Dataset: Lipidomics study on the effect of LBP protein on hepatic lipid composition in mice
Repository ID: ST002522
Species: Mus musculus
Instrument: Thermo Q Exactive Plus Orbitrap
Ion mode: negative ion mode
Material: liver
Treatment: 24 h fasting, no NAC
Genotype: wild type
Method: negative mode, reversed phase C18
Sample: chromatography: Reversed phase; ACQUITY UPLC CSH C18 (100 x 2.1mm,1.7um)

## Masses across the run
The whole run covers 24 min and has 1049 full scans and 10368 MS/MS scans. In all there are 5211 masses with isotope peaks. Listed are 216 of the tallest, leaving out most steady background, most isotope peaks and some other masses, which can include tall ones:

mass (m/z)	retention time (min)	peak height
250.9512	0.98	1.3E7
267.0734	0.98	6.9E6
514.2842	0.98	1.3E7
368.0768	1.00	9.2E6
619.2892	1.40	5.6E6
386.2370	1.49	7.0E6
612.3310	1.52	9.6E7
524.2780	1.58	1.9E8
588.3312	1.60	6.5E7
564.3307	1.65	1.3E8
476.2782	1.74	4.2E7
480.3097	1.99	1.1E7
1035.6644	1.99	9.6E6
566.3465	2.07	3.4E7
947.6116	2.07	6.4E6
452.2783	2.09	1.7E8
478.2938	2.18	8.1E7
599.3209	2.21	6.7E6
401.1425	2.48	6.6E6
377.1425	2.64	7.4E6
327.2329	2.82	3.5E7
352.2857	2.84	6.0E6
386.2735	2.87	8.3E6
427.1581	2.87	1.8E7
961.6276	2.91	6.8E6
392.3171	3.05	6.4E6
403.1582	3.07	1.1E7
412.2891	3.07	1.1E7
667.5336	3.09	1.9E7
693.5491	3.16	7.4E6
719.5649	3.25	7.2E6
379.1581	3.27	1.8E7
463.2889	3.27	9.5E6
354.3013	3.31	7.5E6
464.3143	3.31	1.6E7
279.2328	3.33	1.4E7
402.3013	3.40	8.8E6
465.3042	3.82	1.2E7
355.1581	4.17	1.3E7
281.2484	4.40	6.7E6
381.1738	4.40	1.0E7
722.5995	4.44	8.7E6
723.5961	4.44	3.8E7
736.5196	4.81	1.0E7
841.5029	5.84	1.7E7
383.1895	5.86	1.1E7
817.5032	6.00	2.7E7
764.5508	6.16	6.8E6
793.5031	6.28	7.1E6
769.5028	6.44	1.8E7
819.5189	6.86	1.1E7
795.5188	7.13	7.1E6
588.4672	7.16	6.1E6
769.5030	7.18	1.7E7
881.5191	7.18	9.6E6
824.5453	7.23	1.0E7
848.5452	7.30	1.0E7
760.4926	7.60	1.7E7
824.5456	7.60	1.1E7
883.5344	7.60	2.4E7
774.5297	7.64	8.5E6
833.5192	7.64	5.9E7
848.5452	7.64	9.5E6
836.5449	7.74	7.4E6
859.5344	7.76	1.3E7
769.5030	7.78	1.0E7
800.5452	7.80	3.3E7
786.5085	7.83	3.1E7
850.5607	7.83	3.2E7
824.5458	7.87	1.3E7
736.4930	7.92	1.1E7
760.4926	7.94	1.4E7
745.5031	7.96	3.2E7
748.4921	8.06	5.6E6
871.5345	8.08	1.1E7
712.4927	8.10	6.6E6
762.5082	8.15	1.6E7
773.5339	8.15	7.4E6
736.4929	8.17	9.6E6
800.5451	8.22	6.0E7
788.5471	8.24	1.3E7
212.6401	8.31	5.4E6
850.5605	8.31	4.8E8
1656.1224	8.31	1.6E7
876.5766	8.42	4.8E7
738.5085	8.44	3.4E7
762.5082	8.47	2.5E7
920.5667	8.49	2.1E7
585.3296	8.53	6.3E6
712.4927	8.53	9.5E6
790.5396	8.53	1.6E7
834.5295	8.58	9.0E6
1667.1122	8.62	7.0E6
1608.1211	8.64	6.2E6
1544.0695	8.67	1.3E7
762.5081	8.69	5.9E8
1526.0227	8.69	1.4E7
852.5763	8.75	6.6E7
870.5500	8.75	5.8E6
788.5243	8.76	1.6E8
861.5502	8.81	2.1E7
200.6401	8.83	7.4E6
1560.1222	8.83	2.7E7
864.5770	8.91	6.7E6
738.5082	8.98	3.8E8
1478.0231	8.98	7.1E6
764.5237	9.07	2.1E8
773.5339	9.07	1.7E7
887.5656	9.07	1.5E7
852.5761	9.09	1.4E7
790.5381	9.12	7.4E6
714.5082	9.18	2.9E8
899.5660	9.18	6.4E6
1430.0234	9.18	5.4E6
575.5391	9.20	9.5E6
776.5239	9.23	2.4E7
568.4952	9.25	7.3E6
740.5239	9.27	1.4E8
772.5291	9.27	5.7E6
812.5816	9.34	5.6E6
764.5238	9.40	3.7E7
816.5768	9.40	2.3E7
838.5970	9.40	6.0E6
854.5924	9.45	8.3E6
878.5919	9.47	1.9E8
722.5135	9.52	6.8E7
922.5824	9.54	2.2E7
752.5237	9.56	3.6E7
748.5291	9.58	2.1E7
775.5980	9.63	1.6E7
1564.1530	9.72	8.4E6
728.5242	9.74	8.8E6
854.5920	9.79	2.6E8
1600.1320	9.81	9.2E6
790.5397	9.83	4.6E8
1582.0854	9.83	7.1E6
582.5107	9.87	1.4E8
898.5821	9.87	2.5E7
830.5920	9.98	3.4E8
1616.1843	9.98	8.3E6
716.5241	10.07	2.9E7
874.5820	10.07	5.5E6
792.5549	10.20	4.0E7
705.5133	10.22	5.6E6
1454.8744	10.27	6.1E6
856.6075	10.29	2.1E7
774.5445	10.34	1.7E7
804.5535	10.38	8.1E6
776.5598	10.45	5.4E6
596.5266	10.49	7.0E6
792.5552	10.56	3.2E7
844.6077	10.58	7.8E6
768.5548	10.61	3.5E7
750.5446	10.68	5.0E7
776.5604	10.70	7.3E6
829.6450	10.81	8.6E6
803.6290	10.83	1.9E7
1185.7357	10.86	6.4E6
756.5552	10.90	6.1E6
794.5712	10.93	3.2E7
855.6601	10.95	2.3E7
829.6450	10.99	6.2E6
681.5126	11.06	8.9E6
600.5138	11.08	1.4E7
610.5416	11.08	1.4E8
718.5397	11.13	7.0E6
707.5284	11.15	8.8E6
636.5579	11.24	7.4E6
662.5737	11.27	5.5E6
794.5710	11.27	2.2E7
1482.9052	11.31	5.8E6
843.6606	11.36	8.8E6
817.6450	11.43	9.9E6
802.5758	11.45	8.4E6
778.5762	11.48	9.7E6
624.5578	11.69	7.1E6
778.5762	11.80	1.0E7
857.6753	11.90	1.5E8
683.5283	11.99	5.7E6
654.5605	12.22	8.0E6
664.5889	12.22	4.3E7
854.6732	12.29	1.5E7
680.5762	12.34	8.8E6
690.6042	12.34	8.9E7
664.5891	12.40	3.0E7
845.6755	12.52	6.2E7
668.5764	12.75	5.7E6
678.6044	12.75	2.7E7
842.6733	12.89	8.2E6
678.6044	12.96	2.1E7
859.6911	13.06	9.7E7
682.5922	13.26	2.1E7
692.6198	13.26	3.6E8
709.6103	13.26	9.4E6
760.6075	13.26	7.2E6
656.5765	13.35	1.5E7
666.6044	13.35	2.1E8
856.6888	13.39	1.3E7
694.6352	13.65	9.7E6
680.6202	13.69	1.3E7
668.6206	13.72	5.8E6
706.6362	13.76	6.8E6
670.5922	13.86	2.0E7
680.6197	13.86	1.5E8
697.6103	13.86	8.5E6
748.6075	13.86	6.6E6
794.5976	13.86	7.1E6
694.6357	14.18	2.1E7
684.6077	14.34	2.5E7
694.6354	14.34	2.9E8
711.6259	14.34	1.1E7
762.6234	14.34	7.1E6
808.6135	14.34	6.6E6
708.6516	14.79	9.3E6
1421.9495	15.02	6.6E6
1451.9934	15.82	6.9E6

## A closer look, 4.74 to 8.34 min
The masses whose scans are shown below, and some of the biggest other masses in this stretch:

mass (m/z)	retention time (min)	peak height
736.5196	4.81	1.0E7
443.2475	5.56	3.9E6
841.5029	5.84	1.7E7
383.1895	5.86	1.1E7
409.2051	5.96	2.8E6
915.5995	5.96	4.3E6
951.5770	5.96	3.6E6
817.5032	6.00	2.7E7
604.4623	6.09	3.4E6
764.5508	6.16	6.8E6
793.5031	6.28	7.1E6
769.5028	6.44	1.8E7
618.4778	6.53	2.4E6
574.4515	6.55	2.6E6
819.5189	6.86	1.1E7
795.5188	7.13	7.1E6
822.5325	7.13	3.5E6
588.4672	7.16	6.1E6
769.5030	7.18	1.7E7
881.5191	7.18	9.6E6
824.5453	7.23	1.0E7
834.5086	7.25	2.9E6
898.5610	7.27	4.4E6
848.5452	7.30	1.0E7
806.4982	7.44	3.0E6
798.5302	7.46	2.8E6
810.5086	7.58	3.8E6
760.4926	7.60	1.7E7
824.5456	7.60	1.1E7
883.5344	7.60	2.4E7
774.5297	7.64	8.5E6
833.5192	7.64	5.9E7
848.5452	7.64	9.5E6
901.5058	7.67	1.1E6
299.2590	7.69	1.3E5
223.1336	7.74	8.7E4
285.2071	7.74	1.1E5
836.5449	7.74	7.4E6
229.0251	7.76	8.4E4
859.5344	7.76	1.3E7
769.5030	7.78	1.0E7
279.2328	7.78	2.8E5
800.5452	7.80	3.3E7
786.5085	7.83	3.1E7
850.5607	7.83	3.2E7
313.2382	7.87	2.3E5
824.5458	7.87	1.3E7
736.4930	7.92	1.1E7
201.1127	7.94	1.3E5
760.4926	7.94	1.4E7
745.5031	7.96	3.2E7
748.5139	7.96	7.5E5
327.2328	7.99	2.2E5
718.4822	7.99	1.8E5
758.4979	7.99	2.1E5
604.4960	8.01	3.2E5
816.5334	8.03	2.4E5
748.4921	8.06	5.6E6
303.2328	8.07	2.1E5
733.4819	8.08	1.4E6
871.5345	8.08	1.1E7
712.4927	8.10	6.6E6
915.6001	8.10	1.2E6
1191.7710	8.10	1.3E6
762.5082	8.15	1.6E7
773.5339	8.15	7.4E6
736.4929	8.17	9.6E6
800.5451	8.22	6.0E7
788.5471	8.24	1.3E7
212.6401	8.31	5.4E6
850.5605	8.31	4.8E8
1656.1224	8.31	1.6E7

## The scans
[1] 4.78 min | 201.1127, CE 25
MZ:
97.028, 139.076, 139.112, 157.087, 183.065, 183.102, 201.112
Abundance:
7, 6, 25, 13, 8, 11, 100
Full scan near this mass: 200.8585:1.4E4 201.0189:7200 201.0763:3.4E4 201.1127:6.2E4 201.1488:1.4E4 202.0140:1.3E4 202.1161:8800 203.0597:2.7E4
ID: Composition C10H17O4-; not identified further. Estimated probability 0.92.
Fragment ions:
m/z 201.112 C10H17O4- precursor
m/z 183.102 C10H15O3- (H2O lost)
m/z 157.087 C8H13O3- (C2H4O lost)
m/z 139.112 C9H15O- (CH2O3 lost)
m/z 139.076 C8H11O2- (C2H6O2 lost)

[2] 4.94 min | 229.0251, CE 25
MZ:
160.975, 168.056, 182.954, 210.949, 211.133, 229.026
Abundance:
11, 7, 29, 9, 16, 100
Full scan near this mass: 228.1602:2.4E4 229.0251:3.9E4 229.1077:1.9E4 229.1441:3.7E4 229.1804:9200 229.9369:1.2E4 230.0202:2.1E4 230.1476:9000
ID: Reads as inorganic or metal-containing ion. A better scan would help confirm this. Estimated probability 0.78. The spectrum may be mixed.

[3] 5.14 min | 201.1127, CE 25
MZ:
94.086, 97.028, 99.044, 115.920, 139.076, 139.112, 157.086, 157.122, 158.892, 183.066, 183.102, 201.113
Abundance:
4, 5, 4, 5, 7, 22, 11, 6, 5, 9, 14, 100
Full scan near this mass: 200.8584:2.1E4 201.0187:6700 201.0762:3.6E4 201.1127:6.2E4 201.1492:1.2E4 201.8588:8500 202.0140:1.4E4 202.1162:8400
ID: Ion formula probably C10H17O4-. Estimated probability 0.69. The spectrum may be mixed.
Fragment ions:
m/z 201.113 C10H17O4- precursor
m/z 183.102 C10H15O3- (H2O lost)
m/z 157.122 C9H17O2- (CO2 lost)
m/z 157.086 C8H13O3- (C2H4O lost)
m/z 139.112 C9H15O- (CH2O3 lost)
m/z 139.076 C8H11O2- (C2H6O2 lost)

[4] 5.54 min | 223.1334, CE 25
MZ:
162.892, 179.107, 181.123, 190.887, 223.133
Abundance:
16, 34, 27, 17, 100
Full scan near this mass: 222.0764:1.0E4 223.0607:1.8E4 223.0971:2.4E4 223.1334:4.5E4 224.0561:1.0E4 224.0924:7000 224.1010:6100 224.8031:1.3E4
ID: Ion formula probably C13H19O3-. A better scan would help confirm this. Estimated probability 0.83.
Fragment ions:
m/z 223.133 C13H19O3- precursor
m/z 181.123 C11H17O2- (C2H2O lost)
m/z 179.107 C11H15O2- (C2H4O lost)

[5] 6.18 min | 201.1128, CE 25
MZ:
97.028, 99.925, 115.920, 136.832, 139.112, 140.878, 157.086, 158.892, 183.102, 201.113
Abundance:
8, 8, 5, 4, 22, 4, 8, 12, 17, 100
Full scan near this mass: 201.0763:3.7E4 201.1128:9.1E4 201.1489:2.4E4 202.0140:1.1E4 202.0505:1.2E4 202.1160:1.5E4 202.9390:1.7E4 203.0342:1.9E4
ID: Ion formula probably C10H17O4-. A better scan would help confirm this. Estimated probability 0.90.
Fragment ions:
m/z 201.113 C10H17O4- precursor
m/z 183.102 C10H15O3- (H2O lost)
m/z 157.086 C8H13O3- (C2H4O lost)
m/z 139.112 C9H15O- (CH2O3 lost)

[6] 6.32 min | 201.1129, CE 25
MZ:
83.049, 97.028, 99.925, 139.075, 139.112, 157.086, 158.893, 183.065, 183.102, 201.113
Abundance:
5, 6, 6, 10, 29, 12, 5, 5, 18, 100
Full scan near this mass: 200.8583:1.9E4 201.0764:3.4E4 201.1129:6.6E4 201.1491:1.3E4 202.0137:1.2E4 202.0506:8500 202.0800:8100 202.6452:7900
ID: Ion formula probably C10H17O4-. Estimated probability 0.69. The spectrum may be mixed.
Fragment ions:
m/z 201.113 C10H17O4- precursor
m/z 183.102 C10H15O3- (H2O lost)
m/z 157.086 C8H13O3- (C2H4O lost)
m/z 139.112 C9H15O- (CH2O3 lost)
m/z 139.075 C8H11O2- (C2H6O2 lost)
m/z 97.028 C5H5O2-

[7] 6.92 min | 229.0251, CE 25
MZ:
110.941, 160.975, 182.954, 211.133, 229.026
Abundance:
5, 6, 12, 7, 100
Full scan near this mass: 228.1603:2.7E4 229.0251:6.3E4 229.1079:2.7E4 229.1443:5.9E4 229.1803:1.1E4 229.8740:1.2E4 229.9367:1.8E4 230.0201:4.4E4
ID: Reads as inorganic or metal-containing ion. A better scan would help confirm this. Estimated probability 0.78. The spectrum may be mixed.

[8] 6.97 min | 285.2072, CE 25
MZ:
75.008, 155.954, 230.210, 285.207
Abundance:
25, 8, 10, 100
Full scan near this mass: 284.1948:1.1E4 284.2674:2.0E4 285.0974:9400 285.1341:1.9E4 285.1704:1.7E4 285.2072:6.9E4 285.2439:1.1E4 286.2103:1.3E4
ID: C16H29O4-; most likely C16H30O4 as [M-H]-. No structure assigned.

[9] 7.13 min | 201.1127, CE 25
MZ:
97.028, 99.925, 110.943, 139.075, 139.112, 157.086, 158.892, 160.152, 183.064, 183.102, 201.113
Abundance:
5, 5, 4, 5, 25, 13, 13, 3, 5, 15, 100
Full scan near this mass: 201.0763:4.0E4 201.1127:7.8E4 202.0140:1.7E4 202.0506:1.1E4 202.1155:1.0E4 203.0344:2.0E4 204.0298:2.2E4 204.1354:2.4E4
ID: Composition C10H17O4-; not identified further. A better scan would help confirm this. Estimated probability 0.90.
Fragment ions:
m/z 201.113 C10H17O4- precursor
m/z 183.102 C10H15O3- (H2O lost)
m/z 157.086 C8H13O3- (C2H4O lost)
m/z 139.112 C9H15O- (CH2O3 lost)
m/z 139.075 C8H11O2- (C2H6O2 lost)

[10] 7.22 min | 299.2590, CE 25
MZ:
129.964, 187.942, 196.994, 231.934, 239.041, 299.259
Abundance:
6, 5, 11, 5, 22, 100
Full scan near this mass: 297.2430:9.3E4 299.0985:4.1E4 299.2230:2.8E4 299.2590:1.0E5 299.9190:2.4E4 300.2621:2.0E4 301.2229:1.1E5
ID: Ion formula probably C18H35O3-.

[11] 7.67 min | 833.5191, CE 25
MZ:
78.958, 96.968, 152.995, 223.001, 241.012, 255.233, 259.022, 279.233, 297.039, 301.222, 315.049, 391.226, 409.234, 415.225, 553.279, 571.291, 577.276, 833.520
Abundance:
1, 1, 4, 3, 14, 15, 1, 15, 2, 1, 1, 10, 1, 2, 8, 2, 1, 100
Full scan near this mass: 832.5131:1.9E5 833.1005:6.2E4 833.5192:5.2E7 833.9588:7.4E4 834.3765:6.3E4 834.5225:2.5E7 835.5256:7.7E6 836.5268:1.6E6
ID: [M-H]- of PI 16:0_18:2, C43H79O13P (rule-based lipid annotation).
Fragment ions:
m/z 833.520 C43H78O13P- precursor
m/z 553.279 C25H46O11P-
m/z 415.225 C21H36O6P-
m/z 391.226 C19H36O6P-
m/z 315.049 C9H16O10P-
m/z 297.039 C9H14O9P-
m/z 279.233 C18H31O2-
m/z 259.022 C6H12O9P-
m/z 255.233 C16H31O2-
m/z 241.012 C6H10O8P-
m/z 223.001 C6H8O7P-
m/z 152.995 C3H6O5P-
m/z 78.958 O3P-

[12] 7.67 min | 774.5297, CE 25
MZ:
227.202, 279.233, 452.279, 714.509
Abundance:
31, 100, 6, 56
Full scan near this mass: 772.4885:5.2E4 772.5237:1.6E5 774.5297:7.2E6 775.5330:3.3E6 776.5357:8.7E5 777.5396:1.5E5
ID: The fragments point to phosphatidylcholine: PC 14:0_18:2, C40H76NO8P, [M+HCOO]-.
Fragment ions:
m/z 714.509 C39H73NO8P- (C2H4O2 lost)
m/z 452.279 C21H43NO7P-
m/z 279.233 C18H31O2-
m/z 227.202 C14H27O2-

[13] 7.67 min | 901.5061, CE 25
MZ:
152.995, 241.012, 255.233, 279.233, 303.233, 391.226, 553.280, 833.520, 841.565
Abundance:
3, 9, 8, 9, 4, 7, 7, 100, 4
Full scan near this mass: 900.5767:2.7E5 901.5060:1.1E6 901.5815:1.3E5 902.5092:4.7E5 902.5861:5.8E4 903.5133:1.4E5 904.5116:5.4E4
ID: Comes out with scan 11, and the two masses fit one molecule, C43H79O13P, as [M-H]- there and [M-H+HCOONa]- here. [M-H+HCOONa]- of PI 34:2, C43H79O13P. This ion alone may not settle the call. Estimated probability 0.93.
Fragment ions:
m/z 833.520 C43H78O13P- (CHNaO2 lost)
m/z 279.233 C18H31O2-
m/z 255.233 C16H31O2-

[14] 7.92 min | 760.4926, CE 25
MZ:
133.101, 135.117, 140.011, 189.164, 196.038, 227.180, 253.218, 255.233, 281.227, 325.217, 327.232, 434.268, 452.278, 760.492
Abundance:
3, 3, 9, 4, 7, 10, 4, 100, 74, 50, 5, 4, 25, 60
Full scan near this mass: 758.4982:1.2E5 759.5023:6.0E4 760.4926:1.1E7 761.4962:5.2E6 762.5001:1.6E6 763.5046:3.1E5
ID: Composition C43H71NO8P-; not identified further. Estimated probability 0.98.
Fragment ions:
m/z 760.492 C43H71NO8P- precursor
m/z 452.278 C21H43NO7P-
m/z 327.232 C22H31O2-
m/z 325.217 C22H29O2-
m/z 281.227 C21H29-
m/z 255.233 C16H31O2-
m/z 227.180 C17H23-
m/z 196.038 C5H11NO5P-
m/z 189.164 C14H21-
m/z 140.011 C2H7NO4P-

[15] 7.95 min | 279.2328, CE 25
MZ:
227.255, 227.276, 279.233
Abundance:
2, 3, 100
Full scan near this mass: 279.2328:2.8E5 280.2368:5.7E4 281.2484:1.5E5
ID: Ion formula probably C18H31O2-. This ion alone may not settle the call.

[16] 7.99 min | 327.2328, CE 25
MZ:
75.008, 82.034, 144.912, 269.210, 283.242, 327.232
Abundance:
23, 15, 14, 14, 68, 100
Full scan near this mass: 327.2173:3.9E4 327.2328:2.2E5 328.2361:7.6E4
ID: Ion formula probably C22H31O2-. May be an in-source fragment. Estimated probability 0.87.
Fragment ions:
m/z 327.232 C22H31O2- precursor
m/z 283.242 C21H31- (CO2 lost)

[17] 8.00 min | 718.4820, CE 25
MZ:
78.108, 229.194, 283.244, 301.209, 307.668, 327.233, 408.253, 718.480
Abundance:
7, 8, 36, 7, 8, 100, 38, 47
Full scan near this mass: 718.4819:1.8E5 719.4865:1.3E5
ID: Composition C41H69NO7P-; not identified further. Estimated probability 1.00.
Fragment ions:
m/z 718.480 C41H69NO7P- precursor
m/z 408.253 C19H39NO6P-
m/z 327.233 C22H31O2-
m/z 283.244 C21H31-

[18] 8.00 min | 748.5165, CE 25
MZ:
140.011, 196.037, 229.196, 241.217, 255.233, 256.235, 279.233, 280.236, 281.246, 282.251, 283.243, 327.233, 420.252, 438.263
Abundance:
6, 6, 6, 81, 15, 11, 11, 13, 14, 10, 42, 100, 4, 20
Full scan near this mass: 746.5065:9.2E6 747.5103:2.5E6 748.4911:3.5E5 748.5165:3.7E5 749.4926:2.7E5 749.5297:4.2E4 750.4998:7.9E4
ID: Level 4: C39H76NO10P | [M-H]-.
Fragment ions:
m/z 438.263 C20H41NO7P-
m/z 327.233 C22H31O2-
m/z 283.243 C21H31-
m/z 279.233 C18H31O2-
m/z 255.233 C16H31O2-
m/z 241.217 C15H29O2-
m/z 229.196 C17H25-
m/z 196.037 C5H11NO5P-
m/z 140.011 C2H7NO4P-

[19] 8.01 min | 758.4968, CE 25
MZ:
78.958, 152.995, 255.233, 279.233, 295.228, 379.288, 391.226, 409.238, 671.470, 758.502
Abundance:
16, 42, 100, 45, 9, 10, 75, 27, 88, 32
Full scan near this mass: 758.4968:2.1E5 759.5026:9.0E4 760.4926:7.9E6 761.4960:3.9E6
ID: C40H73NO10P-; most likely C40H74NO10P as [M-H]-. No structure assigned. Estimated probability 1.00.
Fragment ions:
m/z 758.502 C40H73NO10P- precursor
m/z 409.238 C26H33O4-
m/z 391.226 C19H36O6P-
m/z 379.288 C26H37NO-•
m/z 295.228 C18H31O3-
m/z 279.233 C18H31O2-
m/z 255.233 C16H31O2-
m/z 152.995 C3H6O5P-

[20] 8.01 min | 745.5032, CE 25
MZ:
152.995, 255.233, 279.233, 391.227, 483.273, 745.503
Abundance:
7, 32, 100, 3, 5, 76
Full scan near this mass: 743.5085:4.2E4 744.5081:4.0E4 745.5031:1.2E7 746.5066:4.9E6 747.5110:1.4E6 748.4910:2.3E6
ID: The fragments point to phosphatidylglycerol (or its isomer BMP): PG 16:0_18:2, C40H75O10P, [M-H]-.
Fragment ions:
m/z 745.503 C40H74O10P- precursor
m/z 483.273 C22H44O9P-
m/z 279.233 C18H31O2-
m/z 255.233 C16H31O2-
m/z 152.995 C3H6O5P-

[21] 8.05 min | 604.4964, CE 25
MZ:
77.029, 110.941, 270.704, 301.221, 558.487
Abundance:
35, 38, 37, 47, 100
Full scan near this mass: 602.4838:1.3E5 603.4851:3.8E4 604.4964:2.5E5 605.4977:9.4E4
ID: Ion formula probably C37H66NO5-. A better scan would help confirm this.

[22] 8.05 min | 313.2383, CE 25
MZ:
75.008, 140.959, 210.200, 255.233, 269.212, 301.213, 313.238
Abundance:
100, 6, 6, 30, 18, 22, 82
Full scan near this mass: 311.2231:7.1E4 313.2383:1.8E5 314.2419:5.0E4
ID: C18H33O4-; most likely C18H34O4 as [M-H]-. No structure assigned.

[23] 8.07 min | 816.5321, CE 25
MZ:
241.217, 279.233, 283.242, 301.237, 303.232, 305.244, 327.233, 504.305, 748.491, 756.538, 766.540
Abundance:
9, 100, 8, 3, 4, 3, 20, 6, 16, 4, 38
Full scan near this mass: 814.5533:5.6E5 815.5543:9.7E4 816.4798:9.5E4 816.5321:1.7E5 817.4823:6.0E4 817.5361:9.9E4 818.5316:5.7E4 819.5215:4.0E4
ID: A weak lead: PC 36:4, C44H80NO8P, [M+Cl]-. Estimated probability 0.57.
Fragment ions:
m/z 327.233 C22H31O2-
m/z 283.242 C21H31-
m/z 279.233 C18H31O2-
m/z 241.217 C15H29O2-

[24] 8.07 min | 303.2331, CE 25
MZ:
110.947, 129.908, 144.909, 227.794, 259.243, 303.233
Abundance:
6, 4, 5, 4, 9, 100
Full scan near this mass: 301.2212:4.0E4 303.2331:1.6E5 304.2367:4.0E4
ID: Composition C20H31O2-; not identified further. May be an in-source fragment.

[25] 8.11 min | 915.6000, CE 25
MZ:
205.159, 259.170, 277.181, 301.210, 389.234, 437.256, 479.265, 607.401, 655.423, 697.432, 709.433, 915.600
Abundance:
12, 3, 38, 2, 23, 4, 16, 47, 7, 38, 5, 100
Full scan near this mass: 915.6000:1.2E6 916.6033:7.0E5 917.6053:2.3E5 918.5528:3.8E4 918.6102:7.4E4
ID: [M-H]- of C56H84O10; a weak lead is CC(C)(C)c1cc(CCC(=O)OCC(CO)(COC(=O)CCc2cc(C(C)(C)C)c(O)c(C(C)(C)C)c2)COC(=O)CCc2cc(C(C)(C)C)c(O)c(C(C)(C)C)c2)cc(C(C)(C)C)c1O or something close to it. Estimated probability 0.53.
Candidates for C56H84O10 [M-H]-, with the chance of each:
0.37 CC(C)(C)c1cc(CCC(=O)OCC(CO)(COC(=O)CCc2cc(C(C)(C)C)c(O)c(C(C)(C)C)c2)COC(=O)CCc2cc(C(C)(C)C)c(O)c(C(C)(C)C)c2)cc(C(C)(C)C)c1O
0.63 something else
Fragment ions:
m/z 915.600 C56H83O10- precursor
m/z 709.433 C42H61O9-
m/z 697.432 C41H61O9-
m/z 655.423 C39H59O8-
m/z 607.401 C38H55O6-
m/z 479.265 C26H39O8-
m/z 389.234 C23H33O5-
m/z 277.181 C17H25O3-
m/z 259.170 C17H23O2-
m/z 205.159 C14H21O-

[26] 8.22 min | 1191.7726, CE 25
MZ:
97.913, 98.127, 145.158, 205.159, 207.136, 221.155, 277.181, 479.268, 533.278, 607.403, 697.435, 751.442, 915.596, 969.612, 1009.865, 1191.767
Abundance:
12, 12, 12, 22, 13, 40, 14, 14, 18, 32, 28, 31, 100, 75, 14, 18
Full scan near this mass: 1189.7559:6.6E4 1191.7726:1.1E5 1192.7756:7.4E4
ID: Ion formula probably C73H107O13-. Estimated probability 0.57.
Fragment ions:
m/z 1191.767 C73H107O13- precursor
m/z 969.612 C59H85O11-
m/z 915.596 C56H83O10-
m/z 751.442 C44H63O10-
m/z 277.181 C17H25O3-
m/z 221.155 C14H21O2-
m/z 205.159 C14H21O-

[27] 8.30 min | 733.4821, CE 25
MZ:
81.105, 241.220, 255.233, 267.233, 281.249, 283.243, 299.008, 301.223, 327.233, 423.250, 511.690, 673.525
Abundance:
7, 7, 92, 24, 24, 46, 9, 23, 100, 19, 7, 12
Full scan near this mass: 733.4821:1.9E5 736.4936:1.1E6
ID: CCC=CCC=CCC=CCC=CCC=CCC=CCCC(=O)OC(COC(=O)CCCCCCCCCCCCCCC)COP(=O)(O)OC or a close isomer (C42H71O8P, [M-H]-). Estimated probability 0.95.
Candidates for C42H71O8P [M-H]-, with the chance of each:
0.15 CCC=CCC=CCC=CCC=CCC=CCC=CCCC(=O)OC(COC(=O)CCCCCCCCCCCCCCC)COP(=O)(O)OC
0.07 CCC=CCC=CCC=CCC=CCC=CCC=CCCC(=O)OC(COC(=O)CCCCCCCCCCCCCC)COP(=O)(O)OCC
0.04 CCC=CCC=CCC=CCC=CCC=CCC=CCCC(=O)OCC(COP(=O)(O)OC)OC(=O)CCCCCCCCCCCCCCC (in silico)
0.03 CCC=CCC=CCC=CCC=CCC=CCCCC(=O)OC(COC(=O)CCCCCCCC=CCCCCCCCC)COP(=O)(O)OC
0.71 something else
Fragment ions:
m/z 327.233 C22H31O2-
m/z 283.243 C21H31-
m/z 281.249 C18H33O2-
m/z 267.233 C17H31O2-
m/z 255.233 C16H31O2-

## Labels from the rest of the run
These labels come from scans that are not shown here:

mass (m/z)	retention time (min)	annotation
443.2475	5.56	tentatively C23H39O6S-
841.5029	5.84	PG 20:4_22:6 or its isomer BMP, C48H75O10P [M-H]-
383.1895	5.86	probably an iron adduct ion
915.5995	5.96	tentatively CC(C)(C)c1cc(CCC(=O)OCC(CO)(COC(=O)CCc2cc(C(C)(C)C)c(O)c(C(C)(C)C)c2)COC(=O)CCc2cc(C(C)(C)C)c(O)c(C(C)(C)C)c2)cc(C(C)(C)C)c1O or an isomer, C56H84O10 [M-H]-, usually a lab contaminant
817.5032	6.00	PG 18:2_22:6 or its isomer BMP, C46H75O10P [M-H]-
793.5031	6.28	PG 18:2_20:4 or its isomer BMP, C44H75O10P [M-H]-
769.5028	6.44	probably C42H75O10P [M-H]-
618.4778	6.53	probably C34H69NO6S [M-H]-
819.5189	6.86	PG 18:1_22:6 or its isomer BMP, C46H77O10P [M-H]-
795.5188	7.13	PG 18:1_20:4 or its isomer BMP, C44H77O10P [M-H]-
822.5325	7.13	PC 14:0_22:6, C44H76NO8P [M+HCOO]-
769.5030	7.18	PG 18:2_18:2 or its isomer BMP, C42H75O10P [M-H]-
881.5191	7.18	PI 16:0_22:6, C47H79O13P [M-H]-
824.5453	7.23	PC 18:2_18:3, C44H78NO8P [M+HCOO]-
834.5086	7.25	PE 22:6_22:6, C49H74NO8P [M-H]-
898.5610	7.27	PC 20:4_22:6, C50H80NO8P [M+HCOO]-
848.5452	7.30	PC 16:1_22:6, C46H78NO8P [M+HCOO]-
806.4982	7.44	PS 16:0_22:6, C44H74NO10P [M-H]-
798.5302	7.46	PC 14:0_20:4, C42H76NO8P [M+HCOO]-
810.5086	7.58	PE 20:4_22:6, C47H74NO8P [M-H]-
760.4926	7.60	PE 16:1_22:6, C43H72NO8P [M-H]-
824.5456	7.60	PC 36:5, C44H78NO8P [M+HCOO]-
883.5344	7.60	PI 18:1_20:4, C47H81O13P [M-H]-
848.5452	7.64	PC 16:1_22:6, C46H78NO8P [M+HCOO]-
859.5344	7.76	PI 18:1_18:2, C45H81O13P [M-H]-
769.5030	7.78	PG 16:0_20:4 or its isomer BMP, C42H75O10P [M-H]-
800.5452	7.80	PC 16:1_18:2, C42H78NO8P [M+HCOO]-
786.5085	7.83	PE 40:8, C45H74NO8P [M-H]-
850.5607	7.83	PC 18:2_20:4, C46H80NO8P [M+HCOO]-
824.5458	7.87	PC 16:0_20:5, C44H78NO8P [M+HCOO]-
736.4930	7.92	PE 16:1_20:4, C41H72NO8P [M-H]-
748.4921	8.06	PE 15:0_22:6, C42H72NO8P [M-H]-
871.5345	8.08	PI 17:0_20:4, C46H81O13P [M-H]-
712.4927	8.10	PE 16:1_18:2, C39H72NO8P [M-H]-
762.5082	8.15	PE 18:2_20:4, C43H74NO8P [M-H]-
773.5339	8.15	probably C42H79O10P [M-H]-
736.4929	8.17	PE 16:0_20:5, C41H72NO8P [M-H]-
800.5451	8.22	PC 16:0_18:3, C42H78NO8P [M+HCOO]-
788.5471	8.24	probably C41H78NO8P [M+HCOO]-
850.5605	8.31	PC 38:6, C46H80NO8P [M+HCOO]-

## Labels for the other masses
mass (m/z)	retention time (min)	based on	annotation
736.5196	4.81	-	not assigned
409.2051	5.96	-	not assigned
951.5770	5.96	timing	probably [M+Cl]- of the molecule that gives 915.5995 (C56H84O10), usually a lab contaminant
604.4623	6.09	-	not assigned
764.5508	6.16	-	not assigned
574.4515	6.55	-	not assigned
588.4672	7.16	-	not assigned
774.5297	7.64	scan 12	PC 14:0_18:2, C40H76NO8P [M+HCOO]-
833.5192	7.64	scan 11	PI 16:0_18:2, C43H79O13P [M-H]-
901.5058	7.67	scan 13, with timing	probably [M-H+HCOONa]- of the molecule that gives 833.5192 (PI 16:0_18:2)
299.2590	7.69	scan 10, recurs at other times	tentatively C18H35O3- (perhaps background, or a peak's tail)
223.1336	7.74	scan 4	tentatively C13H19O3-
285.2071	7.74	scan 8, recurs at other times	probably C16H30O4 [M-H]- (perhaps background, or a peak's tail)
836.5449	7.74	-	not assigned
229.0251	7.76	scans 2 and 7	probably an inorganic or metal-containing ion
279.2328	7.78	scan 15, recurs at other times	tentatively C18H31O2- (perhaps background, or a peak's tail)
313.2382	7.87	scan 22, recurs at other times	probably C18H34O4 [M-H]- (perhaps background, or a peak's tail)
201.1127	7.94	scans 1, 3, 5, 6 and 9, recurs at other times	C10H17O4- (perhaps background, or a peak's tail)
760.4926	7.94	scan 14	C43H71NO8P-
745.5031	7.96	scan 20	PG 16:0_18:2 or its isomer BMP, C40H75O10P [M-H]-
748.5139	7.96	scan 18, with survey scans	probably an isotope peak of 745.5031, and not the ion that its scan alone suggests
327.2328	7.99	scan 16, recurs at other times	tentatively C22H31O2- (perhaps background, or a peak's tail)
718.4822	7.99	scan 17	C41H69NO7P-
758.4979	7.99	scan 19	probably C40H74NO10P [M-H]-
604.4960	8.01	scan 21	tentatively C37H66NO5-
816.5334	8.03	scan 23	tentatively PC 36:4, C44H80NO8P [M+Cl]-
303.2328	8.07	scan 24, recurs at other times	probably C20H31O2- (perhaps background, or a peak's tail)
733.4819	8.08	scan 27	CCC=CCC=CCC=CCC=CCC=CCC=CCCC(=O)OC(COC(=O)CCCCCCCCCCCCCCC)COP(=O)(O)OC or an isomer, C42H71O8P [M-H]-
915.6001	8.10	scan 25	tentatively CC(C)(C)c1cc(CCC(=O)OCC(CO)(COC(=O)CCc2cc(C(C)(C)C)c(O)c(C(C)(C)C)c2)COC(=O)CCc2cc(C(C)(C)C)c(O)c(C(C)(C)C)c2)cc(C(C)(C)C)c1O or an isomer, C56H84O10 [M-H]-, usually a lab contaminant
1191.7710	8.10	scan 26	tentatively C73H107O13-
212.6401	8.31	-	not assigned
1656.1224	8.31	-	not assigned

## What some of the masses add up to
- At 5.96 min, 2 masses probably come from one molecule, tentatively CC(C)(C)c1cc(CCC(=O)OCC(CO)(COC(=O)CCc2cc(C(C)(C)C)c(O)c(C(C)(C)C)c2)COC(=O)CCc2cc(C(C)(C)C)c(O)c(C(C)(C)C)c2)cc(C(C)(C)C)c1O or an isomer (C56H84O10), usually a lab contaminant: 915.5995 [M-H]- and 951.5770 [M+Cl]-.
- At 7.64 min, 2 masses probably come from one molecule, PI 16:0_18:2 (C43H79O13P): 833.5192 [M-H]- and 901.5058 [M-H+HCOONa]-.